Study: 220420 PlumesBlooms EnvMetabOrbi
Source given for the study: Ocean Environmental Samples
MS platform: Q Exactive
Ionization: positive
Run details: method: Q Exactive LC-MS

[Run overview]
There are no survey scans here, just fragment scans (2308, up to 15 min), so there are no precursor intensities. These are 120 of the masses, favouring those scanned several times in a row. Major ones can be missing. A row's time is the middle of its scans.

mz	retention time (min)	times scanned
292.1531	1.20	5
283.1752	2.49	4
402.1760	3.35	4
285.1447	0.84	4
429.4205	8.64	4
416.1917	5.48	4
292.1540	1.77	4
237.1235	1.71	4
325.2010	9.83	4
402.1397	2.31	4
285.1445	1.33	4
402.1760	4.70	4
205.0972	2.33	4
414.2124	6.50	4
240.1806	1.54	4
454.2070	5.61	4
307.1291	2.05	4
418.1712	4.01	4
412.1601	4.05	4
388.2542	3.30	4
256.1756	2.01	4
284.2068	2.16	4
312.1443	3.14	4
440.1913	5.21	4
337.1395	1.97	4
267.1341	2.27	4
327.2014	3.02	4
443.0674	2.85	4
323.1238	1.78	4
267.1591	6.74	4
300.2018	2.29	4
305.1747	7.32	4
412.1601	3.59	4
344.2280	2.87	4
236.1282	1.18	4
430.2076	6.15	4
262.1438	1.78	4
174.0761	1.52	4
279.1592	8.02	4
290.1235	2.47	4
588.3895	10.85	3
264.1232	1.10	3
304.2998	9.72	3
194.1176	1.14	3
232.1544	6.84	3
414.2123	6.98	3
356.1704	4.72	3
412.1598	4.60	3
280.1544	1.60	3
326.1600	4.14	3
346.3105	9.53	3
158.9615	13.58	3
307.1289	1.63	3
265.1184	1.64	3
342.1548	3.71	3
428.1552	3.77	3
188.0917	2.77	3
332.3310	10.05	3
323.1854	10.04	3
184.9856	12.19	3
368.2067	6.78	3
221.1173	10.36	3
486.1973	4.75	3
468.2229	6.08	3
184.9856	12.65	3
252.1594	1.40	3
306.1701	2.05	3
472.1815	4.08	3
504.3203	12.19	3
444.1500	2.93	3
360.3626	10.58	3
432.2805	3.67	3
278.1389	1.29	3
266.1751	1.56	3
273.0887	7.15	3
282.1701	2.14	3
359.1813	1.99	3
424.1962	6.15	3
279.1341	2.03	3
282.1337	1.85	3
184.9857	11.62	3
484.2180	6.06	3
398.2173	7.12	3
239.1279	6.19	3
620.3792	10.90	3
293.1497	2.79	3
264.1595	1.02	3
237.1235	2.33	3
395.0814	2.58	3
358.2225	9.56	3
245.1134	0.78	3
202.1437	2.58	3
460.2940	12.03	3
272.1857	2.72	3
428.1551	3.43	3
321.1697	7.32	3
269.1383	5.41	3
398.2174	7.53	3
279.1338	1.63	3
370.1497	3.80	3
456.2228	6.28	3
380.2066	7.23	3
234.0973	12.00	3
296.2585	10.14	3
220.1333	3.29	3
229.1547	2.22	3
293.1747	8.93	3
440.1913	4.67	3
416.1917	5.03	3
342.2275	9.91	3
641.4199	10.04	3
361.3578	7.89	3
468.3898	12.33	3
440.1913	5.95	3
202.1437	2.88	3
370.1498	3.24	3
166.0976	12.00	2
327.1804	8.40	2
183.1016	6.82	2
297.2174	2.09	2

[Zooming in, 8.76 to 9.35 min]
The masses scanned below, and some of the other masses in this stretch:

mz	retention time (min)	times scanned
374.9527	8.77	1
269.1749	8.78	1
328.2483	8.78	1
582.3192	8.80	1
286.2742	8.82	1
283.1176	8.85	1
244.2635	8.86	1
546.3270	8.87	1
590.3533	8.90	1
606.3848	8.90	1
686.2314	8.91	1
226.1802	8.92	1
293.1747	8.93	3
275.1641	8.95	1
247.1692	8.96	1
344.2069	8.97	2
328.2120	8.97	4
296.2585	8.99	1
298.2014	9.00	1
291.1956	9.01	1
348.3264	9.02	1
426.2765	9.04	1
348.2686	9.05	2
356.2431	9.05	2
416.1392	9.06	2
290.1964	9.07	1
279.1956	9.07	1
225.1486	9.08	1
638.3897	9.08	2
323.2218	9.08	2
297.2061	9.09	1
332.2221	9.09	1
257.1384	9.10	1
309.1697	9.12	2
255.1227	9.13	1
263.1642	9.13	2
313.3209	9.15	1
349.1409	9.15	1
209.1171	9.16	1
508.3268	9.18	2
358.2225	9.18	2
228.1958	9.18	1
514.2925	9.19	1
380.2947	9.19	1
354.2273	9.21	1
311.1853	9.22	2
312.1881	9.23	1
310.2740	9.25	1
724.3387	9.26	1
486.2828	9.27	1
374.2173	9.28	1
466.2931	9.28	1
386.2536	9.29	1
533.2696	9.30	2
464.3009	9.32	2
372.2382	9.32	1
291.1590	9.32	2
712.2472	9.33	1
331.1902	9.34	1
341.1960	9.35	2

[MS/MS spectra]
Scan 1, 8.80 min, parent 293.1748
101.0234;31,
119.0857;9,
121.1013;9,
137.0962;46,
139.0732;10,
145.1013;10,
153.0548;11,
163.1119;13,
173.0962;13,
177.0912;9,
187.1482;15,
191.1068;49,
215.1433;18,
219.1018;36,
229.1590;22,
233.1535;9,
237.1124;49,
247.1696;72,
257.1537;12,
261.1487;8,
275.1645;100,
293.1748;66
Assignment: Composition C17H25O4+; not identified further.
Annotated peaks: 101.0234 = C4H5O3+; 119.0857 = C9H11+; 121.1013 = C9H13+; 137.0962 = C9H13O+; 145.1013 = C11H13+; 153.0548 = C8H9O3+; 163.1119 = C11H15O+; 173.0962 = C12H13O+; 177.0912 = C11H13O2+; 187.1482 = C14H19+; 191.1068 = C12H15O2+; 215.1433 = C15H19O+; 219.1018 = C13H15O3+; 229.1590 = C16H21O+; 233.1535 = C15H21O2+; 237.1124 = C13H17O4+; 247.1696 = C16H23O2+; 257.1537 = C17H21O2+; 261.1487 = C16H21O3+; 275.1645 = C17H23O3+; 293.1748 = C17H25O4+ (precursor)

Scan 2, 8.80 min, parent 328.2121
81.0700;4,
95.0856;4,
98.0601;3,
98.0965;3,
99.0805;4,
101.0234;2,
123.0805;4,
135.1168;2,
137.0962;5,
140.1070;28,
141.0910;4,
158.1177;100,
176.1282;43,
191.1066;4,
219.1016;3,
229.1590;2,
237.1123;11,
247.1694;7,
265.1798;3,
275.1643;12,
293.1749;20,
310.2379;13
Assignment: Composition C17H30NO5+; not identified further.
Annotated peaks: 95.0856 = C7H11+; 99.0805 = C6H11O+; 123.0805 = C8H11O+; 137.0962 = C9H13O+; 140.1070 = C8H14NO+; 141.0910 = C8H13O2+; 158.1177 = C8H16NO2+; 176.1282 = C8H18NO3+; 247.1694 = C16H23O2+; 275.1643 = C17H23O3+; 293.1749 = C17H25O4+

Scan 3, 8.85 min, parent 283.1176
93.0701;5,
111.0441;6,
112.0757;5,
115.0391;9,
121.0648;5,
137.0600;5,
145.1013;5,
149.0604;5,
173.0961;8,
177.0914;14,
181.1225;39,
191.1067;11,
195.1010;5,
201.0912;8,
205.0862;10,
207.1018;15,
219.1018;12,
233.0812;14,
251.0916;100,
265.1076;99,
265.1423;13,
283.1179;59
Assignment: C14H19O6+; most likely C14H18O6 as [M+H]+. No structure assigned.
Annotated peaks: 93.0701 = C7H9+; 111.0441 = C6H7O2+; 115.0391 = C5H7O3+; 121.0648 = C8H9O+; 137.0600 = C8H9O2+; 145.1013 = C11H13+; 149.0604 = C9H9O2+; 173.0961 = C12H13O+; 177.0914 = C11H13O2+; 181.1225 = C11H17O2+; 191.1067 = C12H15O2+; 195.1010 = C11H15O3+; 201.0912 = C13H13O2+; 205.0862 = C12H13O3+; 207.1018 = C12H15O3+; 219.1018 = C13H15O3+; 233.0812 = C13H13O4+; 251.0916 = C13H15O5+; 265.1076 = C14H17O5+; 283.1179 = C14H19O6+ (precursor)

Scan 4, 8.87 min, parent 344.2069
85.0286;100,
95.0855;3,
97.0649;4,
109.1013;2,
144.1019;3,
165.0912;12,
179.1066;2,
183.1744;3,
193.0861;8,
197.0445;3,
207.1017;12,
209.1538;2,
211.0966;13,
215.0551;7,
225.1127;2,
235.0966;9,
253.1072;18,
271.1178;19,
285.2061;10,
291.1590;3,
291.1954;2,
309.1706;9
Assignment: CAR 10:2;O2, C17H29NO6, [M+H]+; acylcarnitine by its class-specific fragments.
Annotated peaks: 85.0286 = C4H5O2+; 165.0912 = C10H13O2+; 211.0966 = C11H15O4+; 215.0551 = C9H11O6+; 271.1178 = C13H19O6+; 285.2061 = C16H29O4+; 309.1706 = C17H25O5+

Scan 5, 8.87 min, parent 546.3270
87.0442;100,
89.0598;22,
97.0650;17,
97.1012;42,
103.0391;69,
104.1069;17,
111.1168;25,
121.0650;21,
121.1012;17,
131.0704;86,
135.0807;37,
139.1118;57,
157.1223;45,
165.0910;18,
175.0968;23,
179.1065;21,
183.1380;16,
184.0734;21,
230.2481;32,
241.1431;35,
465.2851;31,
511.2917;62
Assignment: Composition C27H48NO10+; not identified further.
Annotated peaks: 87.0442 = C4H7O2+; 89.0598 = C4H9O2+; 97.0650 = C6H9O+; 97.1012 = C7H13+; 103.0391 = C4H7O3+; 111.1168 = C8H15+; 121.0650 = C8H9O+; 121.1012 = C9H13+; 131.0704 = C6H11O3+; 135.0807 = C9H11O+; 139.1118 = C9H15O+; 157.1223 = C9H17O2+; 165.0910 = C10H13O2+; 175.0968 = C8H15O4+; 179.1065 = C11H15O2+; 183.1380 = C11H19O2+; 230.2481 = C14H32NO+; 241.1431 = C13H21O4+; 465.2851 = C26H41O7+; 511.2917 = C27H43O9+

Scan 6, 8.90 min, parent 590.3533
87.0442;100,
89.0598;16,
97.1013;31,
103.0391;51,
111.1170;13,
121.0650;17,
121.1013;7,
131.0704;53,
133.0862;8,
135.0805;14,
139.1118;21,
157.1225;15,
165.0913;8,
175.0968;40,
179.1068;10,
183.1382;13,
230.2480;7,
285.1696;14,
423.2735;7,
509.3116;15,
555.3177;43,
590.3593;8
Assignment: C29H52NO11+; most likely C29H48O11 as [M+NH4]+. No structure assigned.
Annotated peaks: 87.0442 = C4H7O2+; 89.0598 = C4H9O2+; 97.1013 = C7H13+; 103.0391 = C4H7O3+; 111.1170 = C8H15+; 121.0650 = C8H9O+; 121.1013 = C9H13+; 131.0704 = C6H11O3+; 133.0862 = C6H13O3+; 135.0805 = C9H11O+; 139.1118 = C9H15O+; 157.1225 = C9H17O2+; 165.0913 = C10H13O2+; 175.0968 = C8H15O4+; 179.1068 = C11H15O2+; 183.1382 = C11H19O2+; 230.2480 = C14H32NO+; 285.1696 = C15H25O5+; 423.2735 = C24H39O6+; 509.3116 = C28H45O8+; 555.3177 = C29H47O10+; 590.3593 = C29H52NO11+ (precursor)

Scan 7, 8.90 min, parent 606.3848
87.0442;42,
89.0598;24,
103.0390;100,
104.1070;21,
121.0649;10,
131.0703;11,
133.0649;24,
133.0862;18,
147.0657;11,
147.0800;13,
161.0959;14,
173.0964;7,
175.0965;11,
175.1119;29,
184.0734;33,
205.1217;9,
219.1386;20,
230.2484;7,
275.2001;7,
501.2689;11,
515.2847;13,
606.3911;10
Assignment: By mass alone: 161.0959 C11H13O+, 147.0657 C6H11O4+, 133.0862 C6H13O3+, 131.0703 C6H11O3+, 121.0649 C8H9O+, 104.1070 C5H14NO+, 103.0390 C4H7O3+, 89.0598 C4H9O2+, 87.0442 C4H7O2+. Possible markers: 133.0862 (polyethylene glycol unit), 104.1070 (choline), 89.0598 (polyethylene glycol unit). No formula scored well. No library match.

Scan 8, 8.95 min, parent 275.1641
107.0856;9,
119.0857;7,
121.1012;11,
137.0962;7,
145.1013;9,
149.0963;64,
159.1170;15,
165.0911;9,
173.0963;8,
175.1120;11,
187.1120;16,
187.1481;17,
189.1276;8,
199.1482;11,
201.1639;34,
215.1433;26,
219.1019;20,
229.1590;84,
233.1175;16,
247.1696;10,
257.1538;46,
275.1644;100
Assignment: Composition C17H23O3+; not identified further.
Annotated peaks: 107.0856 = C8H11+; 119.0857 = C9H11+; 121.1012 = C9H13+; 137.0962 = C9H13O+; 145.1013 = C11H13+; 149.0963 = C10H13O+; 159.1170 = C12H15+; 165.0911 = C10H13O2+; 173.0963 = C12H13O+; 175.1120 = C12H15O+; 187.1120 = C13H15O+; 187.1481 = C14H19+; 189.1276 = C13H17O+; 199.1482 = C15H19+; 201.1639 = C15H21+; 215.1433 = C15H19O+; 219.1019 = C13H15O3+; 229.1590 = C16H21O+; 233.1175 = C14H17O3+; 247.1696 = C16H23O2+; 257.1538 = C17H21O2+; 275.1644 = C17H23O3+ (precursor)

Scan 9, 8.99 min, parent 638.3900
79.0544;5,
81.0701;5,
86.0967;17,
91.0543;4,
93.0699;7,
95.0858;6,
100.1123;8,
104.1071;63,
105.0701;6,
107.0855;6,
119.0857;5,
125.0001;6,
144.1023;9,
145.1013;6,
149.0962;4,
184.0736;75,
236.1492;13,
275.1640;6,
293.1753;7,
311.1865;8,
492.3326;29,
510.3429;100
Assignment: Precursor loses C6H10O4 to 492.3326. Formula candidates: C34H56NO10+ 0.83. Under C34H56NO10+: assigned ions: 510.3429 C28H48NO7+, 492.3326 C28H46NO6+, 293.1753 C17H25O4+, 275.1640 C17H23O3+, 236.1492 C10H22NO5+, 149.0962 C10H13O+, 145.1013 C11H13+, 119.0857 C9H11+, 107.0855 C8H11+, 105.0701 C8H9+, 95.0858 C7H11+, 93.0699 C7H9+, 91.0543 C7H7+, 81.0701 C6H9+, 79.0544 C6H7+. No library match.

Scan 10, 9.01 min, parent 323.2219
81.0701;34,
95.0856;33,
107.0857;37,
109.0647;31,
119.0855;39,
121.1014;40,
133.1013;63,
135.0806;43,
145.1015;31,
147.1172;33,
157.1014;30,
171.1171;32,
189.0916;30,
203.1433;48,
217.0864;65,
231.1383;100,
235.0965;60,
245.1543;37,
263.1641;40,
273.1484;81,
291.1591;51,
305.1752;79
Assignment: Tentative composition C19H31O4+.
Possible structures for C19H30O4 [M+H]+ (probability): CC12CCC(O)CC1=CC(O)C1C2CCC2(C)C(O)C(O)CC12: 13%; CC12CCC(O)C(O)C1=CCC1C2CCC2(C)C(O)C(O)CC12: 3%; other: 84%
Annotated peaks: 81.0701 = C6H9+; 95.0856 = C7H11+; 107.0857 = C8H11+; 109.0647 = C7H9O+; 119.0855 = C9H11+; 121.1014 = C9H13+; 133.1013 = C10H13+; 135.0806 = C9H11O+; 145.1015 = C11H13+; 147.1172 = C11H15+; 157.1014 = C12H13+; 171.1171 = C13H15+; 203.1433 = C14H19O+; 245.1543 = C16H21O2+; 263.1641 = C16H23O3+

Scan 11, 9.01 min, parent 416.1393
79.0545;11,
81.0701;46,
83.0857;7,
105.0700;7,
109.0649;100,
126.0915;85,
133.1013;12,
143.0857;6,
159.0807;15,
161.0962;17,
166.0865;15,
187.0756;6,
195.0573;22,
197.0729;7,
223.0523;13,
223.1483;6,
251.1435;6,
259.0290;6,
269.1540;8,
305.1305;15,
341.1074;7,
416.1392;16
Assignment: Tentative composition C20H28Cl2NO4+.
Annotated peaks: 79.0545 = C6H7+; 81.0701 = C6H9+; 83.0857 = C6H11+; 105.0700 = C8H9+; 109.0649 = C7H9O+; 126.0915 = C7H12NO+; 133.1013 = C10H13+; 143.0857 = C11H11+; 159.0807 = C11H11O+; 161.0962 = C11H13O+; 166.0865 = C9H12NO2+; 187.0756 = C12H11O2+; 195.0573 = C11H12ClO+; 197.0729 = C11H14ClO+; 223.0523 = C12H12ClO2+; 223.1483 = C17H19+; 251.1435 = C18H19O+; 259.0290 = C12H13Cl2O2+; 269.1540 = C18H21O2+; 305.1305 = C18H22ClO2+; 341.1074 = C18H23Cl2O2+; 416.1392 = C20H28Cl2NO4+ (precursor)

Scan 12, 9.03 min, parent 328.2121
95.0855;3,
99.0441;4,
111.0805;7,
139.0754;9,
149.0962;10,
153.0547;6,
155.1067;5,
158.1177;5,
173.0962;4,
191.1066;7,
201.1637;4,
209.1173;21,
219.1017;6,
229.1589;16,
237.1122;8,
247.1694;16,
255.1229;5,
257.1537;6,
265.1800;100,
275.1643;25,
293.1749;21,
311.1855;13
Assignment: Composition C17H30NO5+; not identified further.
Annotated peaks: 111.0805 = C7H11O+; 139.0754 = C8H11O2+; 149.0962 = C10H13O+; 153.0547 = C8H9O3+; 155.1067 = C9H15O2+; 158.1177 = C8H16NO2+; 173.0962 = C12H13O+; 201.1637 = C15H21+; 209.1173 = C12H17O3+; 229.1589 = C16H21O+; 247.1694 = C16H23O2+; 255.1229 = C13H19O5+; 257.1537 = C17H21O2+; 265.1800 = C16H25O3+; 275.1643 = C17H23O3+; 293.1749 = C17H25O4+; 311.1855 = C17H27O5+

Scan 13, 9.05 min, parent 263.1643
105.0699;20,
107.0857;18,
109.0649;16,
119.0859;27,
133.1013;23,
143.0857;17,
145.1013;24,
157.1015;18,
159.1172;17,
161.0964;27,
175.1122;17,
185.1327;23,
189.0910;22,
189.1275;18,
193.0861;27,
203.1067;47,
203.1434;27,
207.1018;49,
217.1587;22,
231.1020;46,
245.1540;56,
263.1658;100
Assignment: Composition C16H23O3+; not identified further.
Annotated peaks: 105.0699 = C8H9+; 107.0857 = C8H11+; 109.0649 = C7H9O+; 119.0859 = C9H11+; 133.1013 = C10H13+; 143.0857 = C11H11+; 145.1013 = C11H13+; 157.1015 = C12H13+; 159.1172 = C12H15+; 161.0964 = C11H13O+; 175.1122 = C12H15O+; 185.1327 = C14H17+; 189.0910 = C12H13O2+; 189.1275 = C13H17O+; 193.0861 = C11H13O3+; 203.1067 = C13H15O2+; 203.1434 = C14H19O+; 207.1018 = C12H15O3+; 217.1587 = C15H21O+; 245.1540 = C16H21O2+; 263.1658 = C16H23O3+ (precursor)

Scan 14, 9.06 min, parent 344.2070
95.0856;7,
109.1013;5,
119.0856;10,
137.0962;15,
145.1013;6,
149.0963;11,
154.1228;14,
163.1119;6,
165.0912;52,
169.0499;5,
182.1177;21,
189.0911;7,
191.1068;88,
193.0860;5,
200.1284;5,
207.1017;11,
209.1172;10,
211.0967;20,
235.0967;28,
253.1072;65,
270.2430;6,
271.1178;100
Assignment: Composition C17H30NO6+; not identified further.
Annotated peaks: 95.0856 = C7H11+; 109.1013 = C8H13+; 119.0856 = C9H11+; 137.0962 = C9H13O+; 145.1013 = C11H13+; 149.0963 = C10H13O+; 154.1228 = C9H16NO+; 163.1119 = C11H15O+; 165.0912 = C10H13O2+; 169.0499 = C8H9O4+; 182.1177 = C10H16NO2+; 189.0911 = C12H13O2+; 200.1284 = C10H18NO3+; 209.1172 = C12H17O3+; 211.0967 = C11H15O4+; 271.1178 = C13H19O6+

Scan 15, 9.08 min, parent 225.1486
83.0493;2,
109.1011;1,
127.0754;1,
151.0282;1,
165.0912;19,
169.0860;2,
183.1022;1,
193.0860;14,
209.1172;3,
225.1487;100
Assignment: C13H21O3+; most likely C13H20O3 as [M+H]+. No structure assigned.
Possible structures for C13H20O3 [M+H]+ (probability): CC(C)CC(O)=C1C(=O)CC(C)(C)CC1=O: 40%; 2-(1-hydroxypentylidene)-5,5-dimethylcyclohexane-1,3-dione, CCCCC(O)=C1C(=O)CC(C)(C)CC1=O: 13%; 6-butan-2-yl-4-hydroxy-3-(2-methylpropyl)pyran-2-one, CCC(C)c1cc(O)c(CC(C)C)c(=O)o1: 4%; other: 43%
Annotated peaks: 83.0493 = C5H7O+; 127.0754 = C7H11O2+; 165.0912 = C10H13O2+; 169.0860 = C9H13O3+; 209.1172 = C12H17O3+; 225.1487 = C13H21O3+ (precursor)

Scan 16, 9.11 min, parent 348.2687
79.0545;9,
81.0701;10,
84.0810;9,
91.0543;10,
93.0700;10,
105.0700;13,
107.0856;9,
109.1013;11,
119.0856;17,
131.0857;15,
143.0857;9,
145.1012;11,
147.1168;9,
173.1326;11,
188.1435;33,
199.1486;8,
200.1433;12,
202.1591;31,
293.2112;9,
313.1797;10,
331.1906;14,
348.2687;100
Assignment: Tentative composition C25H34N+.
Annotated peaks: 79.0545 = C6H7+; 81.0701 = C6H9+; 84.0810 = C5H10N+; 91.0543 = C7H7+; 93.0700 = C7H9+; 105.0700 = C8H9+; 107.0856 = C8H11+; 109.1013 = C8H13+; 119.0856 = C9H11+; 131.0857 = C10H11+; 143.0857 = C11H11+; 145.1012 = C11H13+; 147.1168 = C11H15+; 173.1326 = C13H17+; 188.1435 = C13H18N+; 199.1486 = C15H19+; 200.1433 = C14H18N+; 202.1591 = C14H20N+; 348.2687 = C25H34N+ (precursor)

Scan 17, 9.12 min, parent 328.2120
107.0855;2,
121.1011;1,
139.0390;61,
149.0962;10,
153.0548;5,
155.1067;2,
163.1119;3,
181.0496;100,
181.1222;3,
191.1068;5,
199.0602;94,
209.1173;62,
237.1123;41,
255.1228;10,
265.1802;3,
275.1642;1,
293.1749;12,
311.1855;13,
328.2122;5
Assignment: C17H30NO5+; most likely C17H26O5 as [M+NH4]+. No structure assigned.
Annotated peaks: 139.0390 = C7H7O3+; 149.0962 = C10H13O+; 153.0548 = C8H9O3+; 199.0602 = C9H11O5+; 209.1173 = C12H17O3+; 255.1228 = C13H19O5+; 293.1749 = C17H25O4+; 311.1855 = C17H27O5+; 328.2122 = C17H30NO5+ (precursor)

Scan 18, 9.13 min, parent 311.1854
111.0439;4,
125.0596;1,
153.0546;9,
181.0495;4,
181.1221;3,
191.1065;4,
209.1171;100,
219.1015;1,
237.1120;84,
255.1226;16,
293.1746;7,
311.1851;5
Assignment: Tentative composition C17H27O5+.
Annotated peaks: 111.0439 = C6H7O2+; 153.0546 = C8H9O3+; 181.0495 = C9H9O4+; 191.1065 = C12H15O2+; 209.1171 = C12H17O3+; 237.1120 = C13H17O4+; 255.1226 = C13H19O5+; 293.1746 = C17H25O4+; 311.1851 = C17H27O5+ (precursor)

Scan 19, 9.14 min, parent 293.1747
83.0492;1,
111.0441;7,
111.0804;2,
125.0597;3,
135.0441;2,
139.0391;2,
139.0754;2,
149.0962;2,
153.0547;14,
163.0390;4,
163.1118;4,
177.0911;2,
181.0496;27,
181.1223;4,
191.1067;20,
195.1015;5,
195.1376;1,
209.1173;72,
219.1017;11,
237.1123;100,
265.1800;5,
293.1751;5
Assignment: C17H25O4+; most likely C17H24O4 as [M+H]+. No structure assigned.
Annotated peaks: 111.0441 = C6H7O2+; 153.0547 = C8H9O3+; 163.0390 = C9H7O3+; 181.0496 = C9H9O4+; 181.1223 = C11H17O2+; 191.1067 = C12H15O2+; 195.1015 = C11H15O3+; 209.1173 = C12H17O3+; 219.1017 = C13H15O3+; 237.1123 = C13H17O4+; 265.1800 = C16H25O3+; 293.1751 = C17H25O4+ (precursor)

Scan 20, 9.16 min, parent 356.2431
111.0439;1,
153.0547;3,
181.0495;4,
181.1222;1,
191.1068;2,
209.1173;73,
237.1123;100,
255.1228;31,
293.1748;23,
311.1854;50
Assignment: C19H34NO5+; most likely C19H30O5 as [M+NH4]+. No structure assigned.
Annotated peaks: 209.1173 = C12H17O3+; 255.1228 = C13H19O5+; 293.1748 = C17H25O4+; 311.1854 = C17H27O5+

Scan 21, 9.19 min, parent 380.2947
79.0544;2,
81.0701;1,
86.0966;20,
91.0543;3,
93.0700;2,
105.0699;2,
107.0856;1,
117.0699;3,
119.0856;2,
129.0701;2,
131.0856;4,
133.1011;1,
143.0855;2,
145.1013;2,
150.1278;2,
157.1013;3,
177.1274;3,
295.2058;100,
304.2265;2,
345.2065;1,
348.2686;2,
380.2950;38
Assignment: Composition C26H38NO+; not identified further.
Annotated peaks: 86.0966 = C5H12N+; 131.0856 = C10H11+; 295.2058 = C21H27O+; 380.2950 = C26H38NO+ (precursor)

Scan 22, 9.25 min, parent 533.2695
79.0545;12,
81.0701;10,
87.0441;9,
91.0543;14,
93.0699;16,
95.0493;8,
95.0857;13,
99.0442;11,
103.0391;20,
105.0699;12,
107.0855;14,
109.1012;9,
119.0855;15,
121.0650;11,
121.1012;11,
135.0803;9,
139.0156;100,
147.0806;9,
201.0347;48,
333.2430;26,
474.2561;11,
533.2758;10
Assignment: By mass alone: 135.0803 C9H11O+, 121.1012 C9H13+, 121.0650 C8H9O+, 119.0855 C9H11+, 109.1012 C8H13+, 107.0855 C8H11+, 105.0699 C8H9+, 103.0391 C4H7O3+, 99.0442 C5H7O2+, 95.0857 C7H11+, 95.0493 C6H7O+, 93.0699 C7H9+, 91.0543 C7H7+, 87.0441 C4H7O2+, 81.0701 C6H9+, 79.0545 C6H7+. Formula candidates: C26H46O7PS+ 0.09. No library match.

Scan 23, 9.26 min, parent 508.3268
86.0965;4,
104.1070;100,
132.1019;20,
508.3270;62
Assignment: Likely CCC=CCC=CCC=CCC=CCC=CCC(=O)OCC(O)COC(OCC[N+](C)(C)C)C(=O)[O-] or a close isomer (C28H45NO7, [M+H]+).
Annotated peaks: 104.1070 = C5H14NO+; 132.1019 = C6H14NO2+; 508.3270 = C28H46NO7+ (precursor)

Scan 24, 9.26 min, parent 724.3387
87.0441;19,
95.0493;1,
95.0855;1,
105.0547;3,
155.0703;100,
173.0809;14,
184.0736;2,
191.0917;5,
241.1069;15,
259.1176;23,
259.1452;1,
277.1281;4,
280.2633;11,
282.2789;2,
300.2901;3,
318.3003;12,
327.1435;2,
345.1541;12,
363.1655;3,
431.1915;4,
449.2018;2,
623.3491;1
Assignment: C32H54NO17+; most likely C32H50O17 as [M+NH4]+. No structure assigned. Likely class: Carboxylic acids and derivatives.
Possible structures for C32H50O17 [M+NH4]+ (probability): CC(O)CC(=O)OC(C)CC(=O)OC(C)CC(=O)OC(C)CC(=O)OC(C)CC(=O)OC(C)CC(=O)OC(C)CC(=O)OC(C)CC(=O)O (in silico): 24%; other: 76%
Annotated peaks: 87.0441 = C4H7O2+; 155.0703 = C8H11O3+; 173.0809 = C8H13O4+; 191.0917 = C8H15O5+; 241.1069 = C12H17O5+; 259.1176 = C12H19O6+; 277.1281 = C12H21O7+; 280.2633 = C18H34NO+; 318.3003 = C18H40NO3+; 345.1541 = C16H25O8+; 431.1915 = C20H31O10+

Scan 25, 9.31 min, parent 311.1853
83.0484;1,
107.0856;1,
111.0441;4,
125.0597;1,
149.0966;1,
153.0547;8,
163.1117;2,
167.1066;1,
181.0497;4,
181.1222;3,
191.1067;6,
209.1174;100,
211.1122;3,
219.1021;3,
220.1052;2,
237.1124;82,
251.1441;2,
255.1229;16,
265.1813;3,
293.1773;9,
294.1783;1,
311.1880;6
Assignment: Tentative composition C17H27O5+.
Annotated peaks: 153.0547 = C8H9O3+; 181.0497 = C9H9O4+; 191.1067 = C12H15O2+; 209.1174 = C12H17O3+; 237.1124 = C13H17O4+; 255.1229 = C13H19O5+; 311.1880 = C17H27O5+ (precursor)

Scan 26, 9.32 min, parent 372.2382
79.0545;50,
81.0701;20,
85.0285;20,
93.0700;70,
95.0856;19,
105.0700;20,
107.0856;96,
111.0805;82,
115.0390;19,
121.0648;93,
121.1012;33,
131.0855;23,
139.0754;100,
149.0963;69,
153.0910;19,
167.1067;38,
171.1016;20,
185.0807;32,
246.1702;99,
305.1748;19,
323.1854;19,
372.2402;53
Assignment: Tentative composition C19H34NO6+.
Annotated peaks: 79.0545 = C6H7+; 81.0701 = C6H9+; 85.0285 = C4H5O2+; 93.0700 = C7H9+; 95.0856 = C7H11+; 105.0700 = C8H9+; 107.0856 = C8H11+; 111.0805 = C7H11O+; 115.0390 = C5H7O3+; 121.0648 = C8H9O+; 121.1012 = C9H13+; 131.0855 = C10H11+; 139.0754 = C8H11O2+; 149.0963 = C10H13O+; 153.0910 = C9H13O2+; 167.1067 = C10H15O2+; 171.1016 = C9H15O3+; 185.0807 = C9H13O4+; 246.1702 = C12H24NO4+; 305.1748 = C18H25O4+; 323.1854 = C18H27O5+; 372.2402 = C19H34NO6+ (precursor)

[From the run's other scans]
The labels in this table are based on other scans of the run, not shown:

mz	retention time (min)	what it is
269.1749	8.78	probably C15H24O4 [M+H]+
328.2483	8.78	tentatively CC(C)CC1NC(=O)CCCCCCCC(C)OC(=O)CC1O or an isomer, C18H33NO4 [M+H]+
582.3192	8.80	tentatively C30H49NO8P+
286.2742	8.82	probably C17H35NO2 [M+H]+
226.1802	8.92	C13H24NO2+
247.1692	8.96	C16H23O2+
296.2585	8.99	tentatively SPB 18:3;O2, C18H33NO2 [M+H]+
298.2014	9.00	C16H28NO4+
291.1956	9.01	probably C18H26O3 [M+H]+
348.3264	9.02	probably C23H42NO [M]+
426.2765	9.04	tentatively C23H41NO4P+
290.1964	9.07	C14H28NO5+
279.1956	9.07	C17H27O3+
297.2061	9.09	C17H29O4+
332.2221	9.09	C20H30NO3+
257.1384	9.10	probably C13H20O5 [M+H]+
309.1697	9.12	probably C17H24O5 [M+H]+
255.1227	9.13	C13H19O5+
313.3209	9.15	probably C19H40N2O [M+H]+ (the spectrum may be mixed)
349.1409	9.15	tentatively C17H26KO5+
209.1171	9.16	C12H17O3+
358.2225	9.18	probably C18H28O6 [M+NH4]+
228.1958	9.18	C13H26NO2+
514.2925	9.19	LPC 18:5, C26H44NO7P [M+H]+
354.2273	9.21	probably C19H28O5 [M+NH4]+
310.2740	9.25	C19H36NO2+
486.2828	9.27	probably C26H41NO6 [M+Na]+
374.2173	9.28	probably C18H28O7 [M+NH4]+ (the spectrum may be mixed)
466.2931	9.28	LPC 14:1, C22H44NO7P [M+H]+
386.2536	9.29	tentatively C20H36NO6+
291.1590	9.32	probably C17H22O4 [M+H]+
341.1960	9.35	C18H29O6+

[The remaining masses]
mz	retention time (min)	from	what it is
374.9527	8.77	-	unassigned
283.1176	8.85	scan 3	probably C14H18O6 [M+H]+
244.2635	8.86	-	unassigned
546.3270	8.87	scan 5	C27H48NO10+
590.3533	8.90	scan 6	probably C29H48O11 [M+NH4]+
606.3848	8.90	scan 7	unassigned
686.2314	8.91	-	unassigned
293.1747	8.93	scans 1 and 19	probably C17H24O4 [M+H]+
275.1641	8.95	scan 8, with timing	probably [M+H-H2O]+ of the molecule that gives 293.1747 (C17H24O4)
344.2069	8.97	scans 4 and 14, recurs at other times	CAR 10:2;O2, C17H29NO6 [M+H]+ (perhaps background, or a peak's tail)
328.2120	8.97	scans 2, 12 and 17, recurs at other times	probably C17H26O5 [M+NH4]+ (perhaps background, or a peak's tail)
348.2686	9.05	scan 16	tentatively C25H34N+
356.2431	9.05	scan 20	probably C19H30O5 [M+NH4]+
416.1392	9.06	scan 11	tentatively C20H28Cl2NO4+
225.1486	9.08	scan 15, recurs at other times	probably C13H20O3 [M+H]+ (perhaps background, or a peak's tail)
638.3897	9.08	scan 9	unassigned
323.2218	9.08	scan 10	tentatively C19H31O4+
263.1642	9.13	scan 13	C16H23O3+
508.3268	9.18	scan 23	likely CCC=CCC=CCC=CCC=CCC=CCC(=O)OCC(O)COC(OCC[N+](C)(C)C)C(=O)[O-] or an isomer, C28H45NO7 [M+H]+
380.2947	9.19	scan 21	C26H38NO+
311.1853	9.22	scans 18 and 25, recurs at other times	tentatively C17H27O5+ (perhaps background, or a peak's tail)
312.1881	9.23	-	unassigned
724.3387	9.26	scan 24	probably C32H50O17 [M+NH4]+
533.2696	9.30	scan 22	unassigned
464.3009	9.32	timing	probably [M+H]+ of the molecule that gives 486.2828 (C26H41NO6)
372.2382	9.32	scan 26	tentatively C19H34NO6+
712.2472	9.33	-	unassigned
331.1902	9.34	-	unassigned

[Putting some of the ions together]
- At 8.93 min, 2 masses probably come from one molecule, C17H24O4: 293.1747 [M+H]+ and 275.1641 [M+H-H2O]+.
- At 9.27 min, 2 masses probably come from one molecule, C26H41NO6: 486.2828 [M+Na]+ and 464.3009 [M+H]+.